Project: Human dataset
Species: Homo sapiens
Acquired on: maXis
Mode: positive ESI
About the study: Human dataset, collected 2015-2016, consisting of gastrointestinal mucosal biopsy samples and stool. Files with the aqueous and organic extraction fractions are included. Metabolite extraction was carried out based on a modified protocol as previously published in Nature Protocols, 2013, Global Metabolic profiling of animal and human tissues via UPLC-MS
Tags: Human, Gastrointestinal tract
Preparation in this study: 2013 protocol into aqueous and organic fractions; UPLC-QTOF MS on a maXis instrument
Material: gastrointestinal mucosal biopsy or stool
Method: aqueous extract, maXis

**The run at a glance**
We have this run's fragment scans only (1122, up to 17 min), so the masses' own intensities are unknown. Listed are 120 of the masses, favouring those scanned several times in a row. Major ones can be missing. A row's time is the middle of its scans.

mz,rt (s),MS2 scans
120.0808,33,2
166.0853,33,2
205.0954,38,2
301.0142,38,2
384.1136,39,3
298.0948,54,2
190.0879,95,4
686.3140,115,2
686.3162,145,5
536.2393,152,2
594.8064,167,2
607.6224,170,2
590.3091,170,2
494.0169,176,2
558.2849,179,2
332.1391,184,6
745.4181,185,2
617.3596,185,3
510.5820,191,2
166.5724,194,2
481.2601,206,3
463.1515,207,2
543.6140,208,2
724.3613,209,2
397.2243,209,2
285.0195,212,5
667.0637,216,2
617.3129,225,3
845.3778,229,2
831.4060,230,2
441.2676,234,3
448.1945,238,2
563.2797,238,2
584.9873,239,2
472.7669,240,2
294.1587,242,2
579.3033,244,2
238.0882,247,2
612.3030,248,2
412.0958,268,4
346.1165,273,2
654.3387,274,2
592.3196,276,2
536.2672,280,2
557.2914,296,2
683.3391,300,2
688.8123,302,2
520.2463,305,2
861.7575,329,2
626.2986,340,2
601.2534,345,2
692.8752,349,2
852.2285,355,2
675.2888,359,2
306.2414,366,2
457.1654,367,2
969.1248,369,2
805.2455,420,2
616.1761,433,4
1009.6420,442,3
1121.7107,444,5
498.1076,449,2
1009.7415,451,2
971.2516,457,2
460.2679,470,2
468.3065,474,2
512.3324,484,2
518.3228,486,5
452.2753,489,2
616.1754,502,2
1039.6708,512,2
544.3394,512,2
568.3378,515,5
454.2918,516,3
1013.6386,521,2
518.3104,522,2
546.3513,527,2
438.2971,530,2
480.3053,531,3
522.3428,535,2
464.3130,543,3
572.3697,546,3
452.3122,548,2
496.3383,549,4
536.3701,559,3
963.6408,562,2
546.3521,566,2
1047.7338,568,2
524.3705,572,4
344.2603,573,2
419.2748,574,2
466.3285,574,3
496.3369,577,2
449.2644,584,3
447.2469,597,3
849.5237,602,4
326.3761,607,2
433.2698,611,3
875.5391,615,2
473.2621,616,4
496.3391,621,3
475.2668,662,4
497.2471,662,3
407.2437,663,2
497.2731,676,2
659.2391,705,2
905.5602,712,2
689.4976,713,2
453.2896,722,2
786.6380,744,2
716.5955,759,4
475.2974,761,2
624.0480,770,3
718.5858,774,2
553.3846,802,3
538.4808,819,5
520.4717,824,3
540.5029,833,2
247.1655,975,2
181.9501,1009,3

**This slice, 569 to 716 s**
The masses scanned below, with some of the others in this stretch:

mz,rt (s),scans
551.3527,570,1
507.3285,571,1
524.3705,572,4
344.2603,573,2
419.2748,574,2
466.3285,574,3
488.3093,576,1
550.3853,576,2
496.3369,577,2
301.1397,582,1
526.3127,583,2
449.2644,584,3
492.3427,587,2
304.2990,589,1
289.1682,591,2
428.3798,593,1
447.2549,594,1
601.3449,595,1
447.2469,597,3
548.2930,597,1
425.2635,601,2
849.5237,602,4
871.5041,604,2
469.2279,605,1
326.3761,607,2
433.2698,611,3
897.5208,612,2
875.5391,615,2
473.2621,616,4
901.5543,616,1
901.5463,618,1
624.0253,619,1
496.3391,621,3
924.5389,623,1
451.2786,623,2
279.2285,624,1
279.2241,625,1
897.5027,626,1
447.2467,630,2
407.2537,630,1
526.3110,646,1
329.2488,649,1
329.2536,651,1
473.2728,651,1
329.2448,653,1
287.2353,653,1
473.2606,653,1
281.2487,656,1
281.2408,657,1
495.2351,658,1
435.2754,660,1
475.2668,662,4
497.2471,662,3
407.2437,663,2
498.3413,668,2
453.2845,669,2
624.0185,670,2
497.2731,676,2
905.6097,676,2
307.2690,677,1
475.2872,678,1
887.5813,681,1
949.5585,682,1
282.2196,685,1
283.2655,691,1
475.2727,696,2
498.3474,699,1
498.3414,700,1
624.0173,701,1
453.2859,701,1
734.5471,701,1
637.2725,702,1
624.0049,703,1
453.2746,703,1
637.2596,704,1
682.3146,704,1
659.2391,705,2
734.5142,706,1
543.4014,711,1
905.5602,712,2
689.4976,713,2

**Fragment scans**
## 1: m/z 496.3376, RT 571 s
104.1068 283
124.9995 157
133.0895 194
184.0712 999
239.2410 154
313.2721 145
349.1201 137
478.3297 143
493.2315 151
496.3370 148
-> Lipid: LPC 16:0 (C24H50NO7P, [M+H]+). Branching and the place of the chain on the backbone are not determined.
Annotated peaks: 104.1068 C5H14NO+; 124.9995 C2H6O4P+; 184.0712 C5H15NO4P+; 313.2721 C19H37O3+; 478.3297 C24H49NO6P+ (loss of H2O); 496.3370 C24H51NO7P+ precursor

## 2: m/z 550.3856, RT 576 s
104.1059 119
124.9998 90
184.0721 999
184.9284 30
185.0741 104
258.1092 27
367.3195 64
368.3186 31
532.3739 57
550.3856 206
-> Fragments are those of a lysophosphatidylcholine. Mass fits LPC 20:1, C28H56NO7P, as [M+H]+. Double-bond position and branching are not determined.
Annotated peaks: 104.1059 C5H14NO+; 124.9998 C2H6O4P+; 184.0721 C5H15NO4P+; 367.3195 C23H43O3+; 532.3739 C28H55NO6P+ (loss of H2O); 550.3856 C28H57NO7P+ precursor

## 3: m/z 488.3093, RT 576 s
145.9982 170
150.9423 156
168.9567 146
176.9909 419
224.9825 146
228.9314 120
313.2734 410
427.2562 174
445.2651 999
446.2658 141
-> Likely the lipid LPE O-18:1 (C23H48NO6P, [M+Na]+).
Annotated peaks: 176.9909 C3H7NaO5P+; 313.2734 C19H37O3+; 427.2562 C21H41NaO5P+ (loss of C2H7NO); 445.2651 C21H43NaO6P+ (loss of C2H5N)

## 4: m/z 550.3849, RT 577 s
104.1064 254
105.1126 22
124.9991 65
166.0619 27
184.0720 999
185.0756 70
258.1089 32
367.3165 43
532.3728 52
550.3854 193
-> [M+H]+ of LPC 20:1, C28H56NO7P (rule-based lipid annotation). The chain is known only by its carbons and double bonds.
Annotated peaks: 104.1064 C5H14NO+; 124.9991 C2H6O4P+; 184.0720 C5H15NO4P+; 367.3165 C23H43O3+; 532.3728 C28H55NO6P+ (loss of H2O); 550.3854 C28H57NO7P+ precursor

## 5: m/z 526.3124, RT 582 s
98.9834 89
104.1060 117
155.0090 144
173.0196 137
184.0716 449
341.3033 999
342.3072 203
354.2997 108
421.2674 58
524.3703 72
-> Lipid LPS 18:0 (C24H48NO9P, [M+H]+); chains and positions are not fixed.
Annotated peaks: 98.9834 H4O4P+; 104.1060 C5H14NO+; 155.0090 C3H8O5P+; 173.0196 C3H10O6P+; 184.0716 C5H15NO4P+; 341.3033 C21H41O3+; 354.2997 C21H40NO3+; 421.2674 C21H42O6P+

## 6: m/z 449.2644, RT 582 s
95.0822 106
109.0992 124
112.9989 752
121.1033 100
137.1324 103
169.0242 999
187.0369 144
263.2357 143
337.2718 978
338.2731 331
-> Ion C22H42O7P+, likely [M+H]+ of C22H41O7P; structure open.
Annotated peaks: 109.0992 C8H13+; 112.9989 CH6O4P+; 137.1324 C10H17+; 169.0242 C4H10O5P+; 263.2357 C18H31O+; 337.2718 C21H37O3+
Chance of each structure for C22H41O7P [M+H]+: CCCCCC=CCC=CCCCCCCCC(=O)OCC(O)COP(=O)(O)OC 0.44; CCCCCC=CCC=CCCCCCCCC(=O)OC(CO)COP(=O)(O)OC (in silico) 0.05; other 0.51

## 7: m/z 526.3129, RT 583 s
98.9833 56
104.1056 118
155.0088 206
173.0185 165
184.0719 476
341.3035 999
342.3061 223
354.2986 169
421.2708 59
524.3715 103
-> Lipid LPS 18:0 (C24H48NO9P, [M+H]+); chains and positions are not fixed.
Annotated peaks: 98.9833 H4O4P+; 104.1056 C5H14NO+; 155.0088 C3H8O5P+; 173.0185 C3H10O6P+; 184.0719 C5H15NO4P+; 341.3035 C21H41O3+; 354.2986 C21H40NO3+; 421.2708 C21H42O6P+

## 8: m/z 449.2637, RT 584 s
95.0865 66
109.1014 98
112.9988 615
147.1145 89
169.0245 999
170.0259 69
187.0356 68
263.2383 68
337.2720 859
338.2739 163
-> Ion C22H42O7P+, likely [M+H]+ of C22H41O7P; structure open.
Annotated peaks: 95.0865 C7H11+; 109.1014 C8H13+; 112.9988 CH6O4P+; 147.1145 C11H15+; 169.0245 C4H10O5P+; 337.2720 C21H37O3+
Chance of each structure for C22H41O7P [M+H]+: CCCCCC=CCC=CCCCCCCCC(=O)OCC(O)COP(=O)(O)OC 0.48; CCCCCC=CCC=CCCCCCCCC(=O)OC(CO)COP(=O)(O)OC (in silico) 0.05; other 0.47

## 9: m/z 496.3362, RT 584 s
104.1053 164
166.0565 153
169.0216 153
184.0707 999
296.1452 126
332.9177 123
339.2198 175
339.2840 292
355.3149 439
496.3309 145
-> Best ion formula, uncertain: C24H51NO7P+.
Annotated peaks: 104.1053 C5H14NO+; 184.0707 C5H15NO4P+; 339.2840 C21H39O3+; 355.3149 C22H43O3+; 496.3309 C24H51NO7P+ precursor

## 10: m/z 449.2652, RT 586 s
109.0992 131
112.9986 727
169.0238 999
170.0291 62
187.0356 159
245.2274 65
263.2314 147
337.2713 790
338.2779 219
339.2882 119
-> Ion C22H42O7P+, likely [M+H]+ of C22H41O7P; structure open.
Annotated peaks: 109.0992 C8H13+; 112.9986 CH6O4P+; 169.0238 C4H10O5P+; 187.0356 C4H12O6P+; 245.2274 C18H29+; 337.2713 C21H37O3+; 339.2882 C21H39O3+
Chance of each structure for C22H41O7P [M+H]+: CCCCCC=CCC=CCCCCCCCC(=O)OCC(O)COP(=O)(O)OC 0.48; CCCCCC=CCC=CCCCCCCCC(=O)OC(CO)COP(=O)(O)OC (in silico) 0.05; other 0.47

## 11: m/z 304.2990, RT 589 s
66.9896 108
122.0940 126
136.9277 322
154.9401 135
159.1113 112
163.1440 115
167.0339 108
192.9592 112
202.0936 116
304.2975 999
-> No confident formula. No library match.

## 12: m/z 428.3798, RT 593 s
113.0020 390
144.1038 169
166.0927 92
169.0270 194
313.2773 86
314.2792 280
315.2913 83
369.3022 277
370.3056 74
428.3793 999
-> Mass differences fit C3H9N to 369.3022. No confident formula. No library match.

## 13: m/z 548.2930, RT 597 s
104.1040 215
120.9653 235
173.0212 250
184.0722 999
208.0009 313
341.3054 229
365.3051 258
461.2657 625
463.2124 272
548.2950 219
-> Best ion formula, uncertain: C24H48NNaO9P+.
Annotated peaks: 341.3054 C21H41O3+; 365.3051 C23H41O3+; 548.2950 C24H48NNaO9P+ precursor

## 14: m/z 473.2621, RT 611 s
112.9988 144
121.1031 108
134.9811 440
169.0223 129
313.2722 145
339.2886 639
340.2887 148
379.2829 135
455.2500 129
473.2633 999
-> Tentatively CCCCCCCCC=CCCCCCCCC(=O)OCC(O)COP(=O)(O)OC or a related isomer (C22H43O7P, [M+Na]+). Likely class: Glycerophospholipids. A better scan would help confirm this.
Annotated peaks: 134.9811 CH5NaO4P+; 313.2722 C19H37O3+; 339.2886 C21H39O3+; 379.2829 C21H40NaO4+ (loss of CH3O3P); 455.2500 C22H41NaO6P+ (loss of H2O); 473.2633 C22H43NaO7P+ precursor

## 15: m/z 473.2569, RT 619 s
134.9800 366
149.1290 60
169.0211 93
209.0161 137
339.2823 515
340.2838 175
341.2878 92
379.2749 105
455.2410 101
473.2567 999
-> Ion C22H43NaO7P+, likely [M+Na]+ of C22H43O7P; structure open. A better scan would help confirm this.
Annotated peaks: 134.9800 CH5NaO4P+; 209.0161 C4H11NaO6P+; 473.2567 C22H43NaO7P+ precursor
Chance of each structure for C22H43O7P [M+Na]+: CCCCCCCCC=CCCCCCCCC(=O)OCC(O)COP(=O)(O)OC 0.42; CCCCCCCCC=CCCCCCCCC(=O)OC(CO)COP(=O)(O)OC 0.12; (2-methoxy-3-phosphonooxypropyl) (Z)-octadec-9-enoate, CCCCCCCCC=CCCCCCCCC(=O)OCC(COP(=O)(O)O)OC 0.03; other 0.43

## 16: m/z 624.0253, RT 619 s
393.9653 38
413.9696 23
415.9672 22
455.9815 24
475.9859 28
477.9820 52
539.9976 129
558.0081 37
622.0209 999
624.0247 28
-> Likely inorganic or metal-containing ion. A better scan would help confirm this.

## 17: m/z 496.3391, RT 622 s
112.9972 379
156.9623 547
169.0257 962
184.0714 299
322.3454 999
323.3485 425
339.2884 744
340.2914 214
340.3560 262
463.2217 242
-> Best ion formula, uncertain: C24H51NO7P+. This spectrum alone may not be enough to confirm it.
Annotated peaks: 184.0714 C5H15NO4P+; 322.3454 C22H44N+; 339.2884 C21H39O3+; 340.3560 C22H46NO+

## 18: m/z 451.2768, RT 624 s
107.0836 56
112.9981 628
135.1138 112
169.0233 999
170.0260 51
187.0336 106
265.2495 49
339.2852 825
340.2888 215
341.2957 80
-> Tentatively CCCCCCCCC=CCCCCCCCC(=O)OCC(O)COP(=O)(O)OC or a related isomer (C22H43O7P, [M+H]+). Likely class: Glycerophospholipids.
Annotated peaks: 107.0836 C8H11+; 112.9981 CH6O4P+; 169.0233 C4H10O5P+; 187.0336 C4H12O6P+; 265.2495 C18H33O+; 339.2852 C21H39O3+

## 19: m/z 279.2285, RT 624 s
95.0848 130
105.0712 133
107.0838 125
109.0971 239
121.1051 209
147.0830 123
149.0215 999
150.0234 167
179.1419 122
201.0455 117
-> The ion is C18H31O2+. A better scan would help confirm this. Some main peaks are unassigned, so the spectrum may be mixed.

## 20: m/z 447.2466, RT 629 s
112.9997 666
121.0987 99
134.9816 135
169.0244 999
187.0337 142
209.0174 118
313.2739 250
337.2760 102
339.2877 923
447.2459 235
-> Best ion formula, uncertain: C20H41NaO7P+. This spectrum alone may not be enough to confirm it.
Annotated peaks: 313.2739 C19H37O3+; 339.2877 C19H40NaO3+; 447.2459 C20H41NaO7P+ precursor
Chance of each structure for C20H41O7P [M+Na]+: CCCCCCCCCCCCCCCC(=O)OCC(O)COP(=O)(O)OC 0.39; other 0.61

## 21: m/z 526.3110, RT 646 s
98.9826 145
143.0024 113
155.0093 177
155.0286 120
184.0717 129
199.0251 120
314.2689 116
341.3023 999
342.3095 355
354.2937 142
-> Tentatively the lipid LPS 18:0 (C24H48NO9P, [M+H]+).
Annotated peaks: 98.9826 H4O4P+; 155.0093 C3H8O5P+; 184.0717 C5H15NO4P+; 314.2689 C18H36NO3+; 341.3023 C21H41O3+

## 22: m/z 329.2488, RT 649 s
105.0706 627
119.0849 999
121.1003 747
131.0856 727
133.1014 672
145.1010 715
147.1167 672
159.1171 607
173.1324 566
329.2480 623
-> The ion is C22H33O2+. A better scan would help confirm this.
Annotated peaks: 105.0706 C8H9+; 119.0849 C9H11+; 121.1003 C9H13+; 131.0856 C10H11+; 133.1014 C10H13+; 145.1010 C11H13+; 147.1167 C11H15+; 159.1171 C12H15+; 173.1324 C13H17+; 329.2480 C22H33O2+ precursor

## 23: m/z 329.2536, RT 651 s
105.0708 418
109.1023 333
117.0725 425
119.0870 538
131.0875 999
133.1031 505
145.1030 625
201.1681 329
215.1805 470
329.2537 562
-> No confident formula. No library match.

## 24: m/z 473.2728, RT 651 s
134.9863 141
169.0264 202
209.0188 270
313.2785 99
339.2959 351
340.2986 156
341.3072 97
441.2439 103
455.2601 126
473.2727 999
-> Mass differences fit H2O to 455.2601, CH4O to 441.2439. No confident formula. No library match.

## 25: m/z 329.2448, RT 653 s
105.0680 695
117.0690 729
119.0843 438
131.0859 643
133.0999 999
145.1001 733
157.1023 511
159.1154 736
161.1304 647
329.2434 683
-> C22H32O2, [M+H]+: FA 22:6 or an isomer (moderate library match).
Annotated peaks: 105.0680 C8H9+; 117.0690 C9H9+; 119.0843 C9H11+; 131.0859 C10H11+; 133.0999 C10H13+; 145.1001 C11H13+; 159.1154 C12H15+; 161.1304 C12H17+; 329.2434 C22H33O2+ precursor

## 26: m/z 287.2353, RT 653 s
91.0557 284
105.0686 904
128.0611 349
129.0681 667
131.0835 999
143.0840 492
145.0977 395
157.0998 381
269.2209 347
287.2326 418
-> The ion is C20H31O+.
Annotated peaks: 105.0686 C8H9+; 129.0681 C10H9+; 131.0835 C10H11+; 143.0840 C11H11+; 157.0998 C12H13+; 287.2326 C20H31O+ precursor

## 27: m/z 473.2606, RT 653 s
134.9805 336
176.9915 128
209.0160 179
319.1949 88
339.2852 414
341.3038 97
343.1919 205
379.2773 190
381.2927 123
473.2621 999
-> Best ion formula, uncertain: C22H43NaO7P+.
Annotated peaks: 134.9805 CH5NaO4P+; 176.9915 C3H7NaO5P+; 341.3038 C21H41O3+; 379.2773 C21H40NaO4+ (loss of CH3O3P); 381.2927 C21H42NaO4+ (loss of CHO3P); 473.2621 C22H43NaO7P+ precursor
Chance of each structure for C22H43O7P [M+Na]+: CCCCCCCCC=CCCCCCCCC(=O)OCC(O)COP(=O)(O)OC 0.23; (2-methoxy-3-phosphonooxypropyl) (Z)-octadec-9-enoate, CCCCCCCCC=CCCCCCCCC(=O)OCC(COP(=O)(O)O)OC 0.08; CCCCCCCCC=CCCCCCCCC(=O)OC(CO)COP(=O)(O)OC 0.05; other 0.64

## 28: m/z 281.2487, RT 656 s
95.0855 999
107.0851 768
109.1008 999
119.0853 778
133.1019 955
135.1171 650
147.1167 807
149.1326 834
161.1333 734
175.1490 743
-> The ion is C18H33O2+. A better scan would help confirm this.
Annotated peaks: 95.0855 C7H11+; 107.0851 C8H11+; 109.1008 C8H13+; 119.0853 C9H11+; 133.1019 C10H13+; 135.1171 C10H15+; 147.1167 C11H15+; 149.1326 C11H17+

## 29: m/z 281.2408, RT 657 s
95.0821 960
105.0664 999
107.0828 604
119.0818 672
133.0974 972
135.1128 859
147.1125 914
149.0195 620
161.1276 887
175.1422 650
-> No confident formula. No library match.

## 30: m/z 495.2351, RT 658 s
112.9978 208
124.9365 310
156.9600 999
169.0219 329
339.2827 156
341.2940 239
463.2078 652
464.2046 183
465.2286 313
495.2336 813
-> Mass differences fit CH4O to 463.2078. Fragments with one fitting formula: 169.0219 C6H5N2O4+. No confident formula. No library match.

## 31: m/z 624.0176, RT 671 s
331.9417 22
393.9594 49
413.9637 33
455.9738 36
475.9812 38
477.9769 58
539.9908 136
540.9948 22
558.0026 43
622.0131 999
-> Likely inorganic or metal-containing ion.

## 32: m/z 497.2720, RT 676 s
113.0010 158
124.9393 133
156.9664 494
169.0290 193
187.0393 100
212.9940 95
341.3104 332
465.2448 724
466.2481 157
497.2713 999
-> Best ion formula, uncertain: C28H43NaO4P+. Another ion of the same compound would help confirm this.
Annotated peaks: 465.2448 C27H39NaO3P+ (loss of CH4O); 497.2713 C28H43NaO4P+ precursor

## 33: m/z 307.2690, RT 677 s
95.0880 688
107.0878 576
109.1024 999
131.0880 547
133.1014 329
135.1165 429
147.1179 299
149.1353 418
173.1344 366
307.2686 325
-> No confident formula. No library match.

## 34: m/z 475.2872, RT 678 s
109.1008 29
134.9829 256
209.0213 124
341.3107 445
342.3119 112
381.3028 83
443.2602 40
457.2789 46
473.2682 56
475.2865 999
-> Mass differences fit H2O to 457.2789. Fragments with one fitting formula: 109.1008 C8H13+. No confident formula. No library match.

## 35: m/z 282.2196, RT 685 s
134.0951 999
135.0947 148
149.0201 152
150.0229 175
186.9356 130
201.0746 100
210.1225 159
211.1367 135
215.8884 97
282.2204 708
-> Ion C20H28N+, likely [M+H]+ of C20H27N; structure open. A better scan would help confirm this.
Annotated peaks: 134.0951 C9H12N+; 282.2204 C20H28N+ precursor
Chance of each structure for C20H27N [M+H]+: DBDPA, CC(C)(C)c1ccc(Nc2ccc(C(C)(C)C)cc2)cc1 0.30; N-phenyl-4-(2,4,4-trimethylpentan-2-yl)aniline, CC(C)(C)CC(C)(C)c1ccc(Nc2ccccc2)cc1 0.23; other 0.47

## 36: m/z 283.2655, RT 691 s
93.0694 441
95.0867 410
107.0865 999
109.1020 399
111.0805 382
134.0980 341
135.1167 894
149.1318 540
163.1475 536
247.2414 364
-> Fragments with one fitting formula: 109.1020 C8H13+. No confident formula. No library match.

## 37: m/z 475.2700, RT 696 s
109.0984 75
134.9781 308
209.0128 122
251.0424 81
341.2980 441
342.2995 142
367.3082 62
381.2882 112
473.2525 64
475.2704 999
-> No confident formula. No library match.

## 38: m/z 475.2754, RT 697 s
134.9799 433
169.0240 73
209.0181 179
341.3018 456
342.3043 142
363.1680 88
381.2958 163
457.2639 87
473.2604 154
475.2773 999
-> Likely CCCCCCCCCCCCCCCCCC(=O)OCC(O)COP(=O)(O)OC or a close isomer (C22H45O7P, [M+Na]+).
Annotated peaks: 134.9799 CH5NaO4P+; 341.3018 C21H41O3+; 381.2958 C21H42NaO4+ (loss of CH3O3P); 457.2639 C22H43NaO6P+ (loss of H2O); 475.2773 C22H45NaO7P+ precursor

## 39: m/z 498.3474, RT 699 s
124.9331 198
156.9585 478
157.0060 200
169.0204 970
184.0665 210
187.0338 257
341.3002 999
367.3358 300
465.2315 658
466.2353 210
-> No confident formula. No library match.

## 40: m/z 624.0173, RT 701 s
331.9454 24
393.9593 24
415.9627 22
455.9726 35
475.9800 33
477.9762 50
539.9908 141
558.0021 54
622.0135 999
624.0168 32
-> Likely inorganic or metal-containing ion.

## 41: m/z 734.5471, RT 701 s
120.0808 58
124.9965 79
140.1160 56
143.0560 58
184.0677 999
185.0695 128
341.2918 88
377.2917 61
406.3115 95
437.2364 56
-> Best ion formula, uncertain: C43H77NO6P+. Some main peaks are unassigned, so the spectrum may be mixed.

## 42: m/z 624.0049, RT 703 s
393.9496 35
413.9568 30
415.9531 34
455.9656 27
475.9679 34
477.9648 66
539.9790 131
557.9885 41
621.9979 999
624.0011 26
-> Likely inorganic or metal-containing ion.

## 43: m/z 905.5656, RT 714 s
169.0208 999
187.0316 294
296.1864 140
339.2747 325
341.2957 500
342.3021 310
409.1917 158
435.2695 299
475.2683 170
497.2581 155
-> Best ion formula, uncertain: C47H86O14P+. Another ion of the same compound would help confirm this.

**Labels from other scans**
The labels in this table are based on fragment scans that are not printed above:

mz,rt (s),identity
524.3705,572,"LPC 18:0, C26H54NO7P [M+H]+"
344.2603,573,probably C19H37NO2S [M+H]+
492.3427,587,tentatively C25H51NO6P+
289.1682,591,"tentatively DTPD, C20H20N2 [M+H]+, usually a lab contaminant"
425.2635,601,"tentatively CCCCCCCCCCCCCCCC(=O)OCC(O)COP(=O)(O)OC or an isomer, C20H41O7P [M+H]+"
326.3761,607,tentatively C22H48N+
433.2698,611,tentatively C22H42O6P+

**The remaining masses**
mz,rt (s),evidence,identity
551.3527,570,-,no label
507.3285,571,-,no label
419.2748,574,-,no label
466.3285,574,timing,probably [M+H]+ of the molecule that gives 488.3093 (likely LPE O-18:1)
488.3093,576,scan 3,"likely LPE O-18:1, C23H48NO6P [M+Na]+"
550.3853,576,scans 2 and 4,"LPC 20:1, C28H56NO7P [M+H]+"
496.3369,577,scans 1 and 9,"LPC 16:0, C24H50NO7P [M+H]+"
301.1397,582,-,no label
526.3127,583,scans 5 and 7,"LPS 18:0, C24H48NO9P [M+H]+"
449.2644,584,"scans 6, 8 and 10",probably C22H41O7P [M+H]+
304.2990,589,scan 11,no label
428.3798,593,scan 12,no label
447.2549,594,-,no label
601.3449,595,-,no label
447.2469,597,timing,probably [M+Na]+ of the molecule that gives 425.2635 (tentatively CCCCCCCCCCCCCCCC(=O)OCC(O)COP(=O)(O)OC or an isomer)
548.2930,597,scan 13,tentatively C24H48NNaO9P+
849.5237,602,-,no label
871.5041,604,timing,probably [2M+Na]+ of the molecule that gives 425.2635 (tentatively CCCCCCCCCCCCCCCC(=O)OCC(O)COP(=O)(O)OC or an isomer)
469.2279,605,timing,probably [M+2Na-H]+ of the molecule that gives 425.2635 (tentatively CCCCCCCCCCCCCCCC(=O)OCC(O)COP(=O)(O)OC or an isomer)
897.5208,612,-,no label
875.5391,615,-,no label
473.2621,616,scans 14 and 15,"tentatively CCCCCCCCC=CCCCCCCCC(=O)OCC(O)COP(=O)(O)OC or an isomer, C22H43O7P [M+Na]+"
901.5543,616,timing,probably [2M+H]+ of the molecule that gives 473.2621 (tentatively CCCCCCCCC=CCCCCCCCC(=O)OCC(O)COP(=O)(O)OC or an isomer)
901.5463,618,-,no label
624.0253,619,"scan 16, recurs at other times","probably an inorganic or metal-containing ion (perhaps background, or a peak's tail)"
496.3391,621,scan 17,tentatively C24H51NO7P+
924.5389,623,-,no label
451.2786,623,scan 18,"tentatively CCCCCCCCC=CCCCCCCCC(=O)OCC(O)COP(=O)(O)OC or an isomer, C22H43O7P [M+H]+"
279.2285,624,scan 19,probably C18H31O2+ (the spectrum may be mixed)
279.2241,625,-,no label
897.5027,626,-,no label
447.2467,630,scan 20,tentatively C20H41NaO7P+
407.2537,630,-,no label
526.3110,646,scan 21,"tentatively LPS 18:0, C24H48NO9P [M+H]+"
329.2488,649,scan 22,probably C22H33O2+
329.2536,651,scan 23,no label
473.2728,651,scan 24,no label
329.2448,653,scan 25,"tentatively FA 22:6 or an isomer, C22H32O2 [M+H]+"
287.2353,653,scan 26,C20H31O+
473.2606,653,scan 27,tentatively C22H43NaO7P+
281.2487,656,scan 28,probably C18H33O2+
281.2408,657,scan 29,no label
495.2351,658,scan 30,no label
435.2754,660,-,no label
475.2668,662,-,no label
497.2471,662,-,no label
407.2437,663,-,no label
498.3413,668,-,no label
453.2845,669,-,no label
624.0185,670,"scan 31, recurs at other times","probably an inorganic or metal-containing ion (perhaps background, or a peak's tail)"
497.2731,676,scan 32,tentatively C28H43NaO4P+
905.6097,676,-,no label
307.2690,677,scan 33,no label
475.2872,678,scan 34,no label
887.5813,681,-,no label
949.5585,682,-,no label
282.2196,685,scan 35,probably C20H27N [M+H]+
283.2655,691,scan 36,no label
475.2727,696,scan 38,"likely CCCCCCCCCCCCCCCCCC(=O)OCC(O)COP(=O)(O)OC or an isomer, C22H45O7P [M+Na]+"
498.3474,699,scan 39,no label
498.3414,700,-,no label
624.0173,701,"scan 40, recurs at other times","probably an inorganic or metal-containing ion (perhaps background, or a peak's tail)"
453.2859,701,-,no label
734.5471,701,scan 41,tentatively C43H77NO6P+ (the spectrum may be mixed)
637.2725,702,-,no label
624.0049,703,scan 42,probably an inorganic or metal-containing ion
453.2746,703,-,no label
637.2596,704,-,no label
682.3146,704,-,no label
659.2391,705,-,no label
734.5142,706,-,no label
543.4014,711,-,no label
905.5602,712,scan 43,tentatively C47H86O14P+
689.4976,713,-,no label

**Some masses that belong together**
- At 576 s, 2 masses probably come from one molecule, likely LPE O-18:1 (C23H48NO6P): 488.3093 [M+Na]+ and 466.3285 [M+H]+.
- At 601 s, 4 masses probably come from one molecule, tentatively CCCCCCCCCCCCCCCC(=O)OCC(O)COP(=O)(O)OC or an isomer (C20H41O7P): 425.2635 [M+H]+, 447.2469 [M+Na]+, 469.2279 [M+2Na-H]+ and 871.5041 [2M+Na]+.
- At 616 s, 2 masses probably come from one molecule, tentatively CCCCCCCCC=CCCCCCCCC(=O)OCC(O)COP(=O)(O)OC or an isomer (C22H43O7P): 473.2621 [M+Na]+ and 901.5543 [2M+H]+.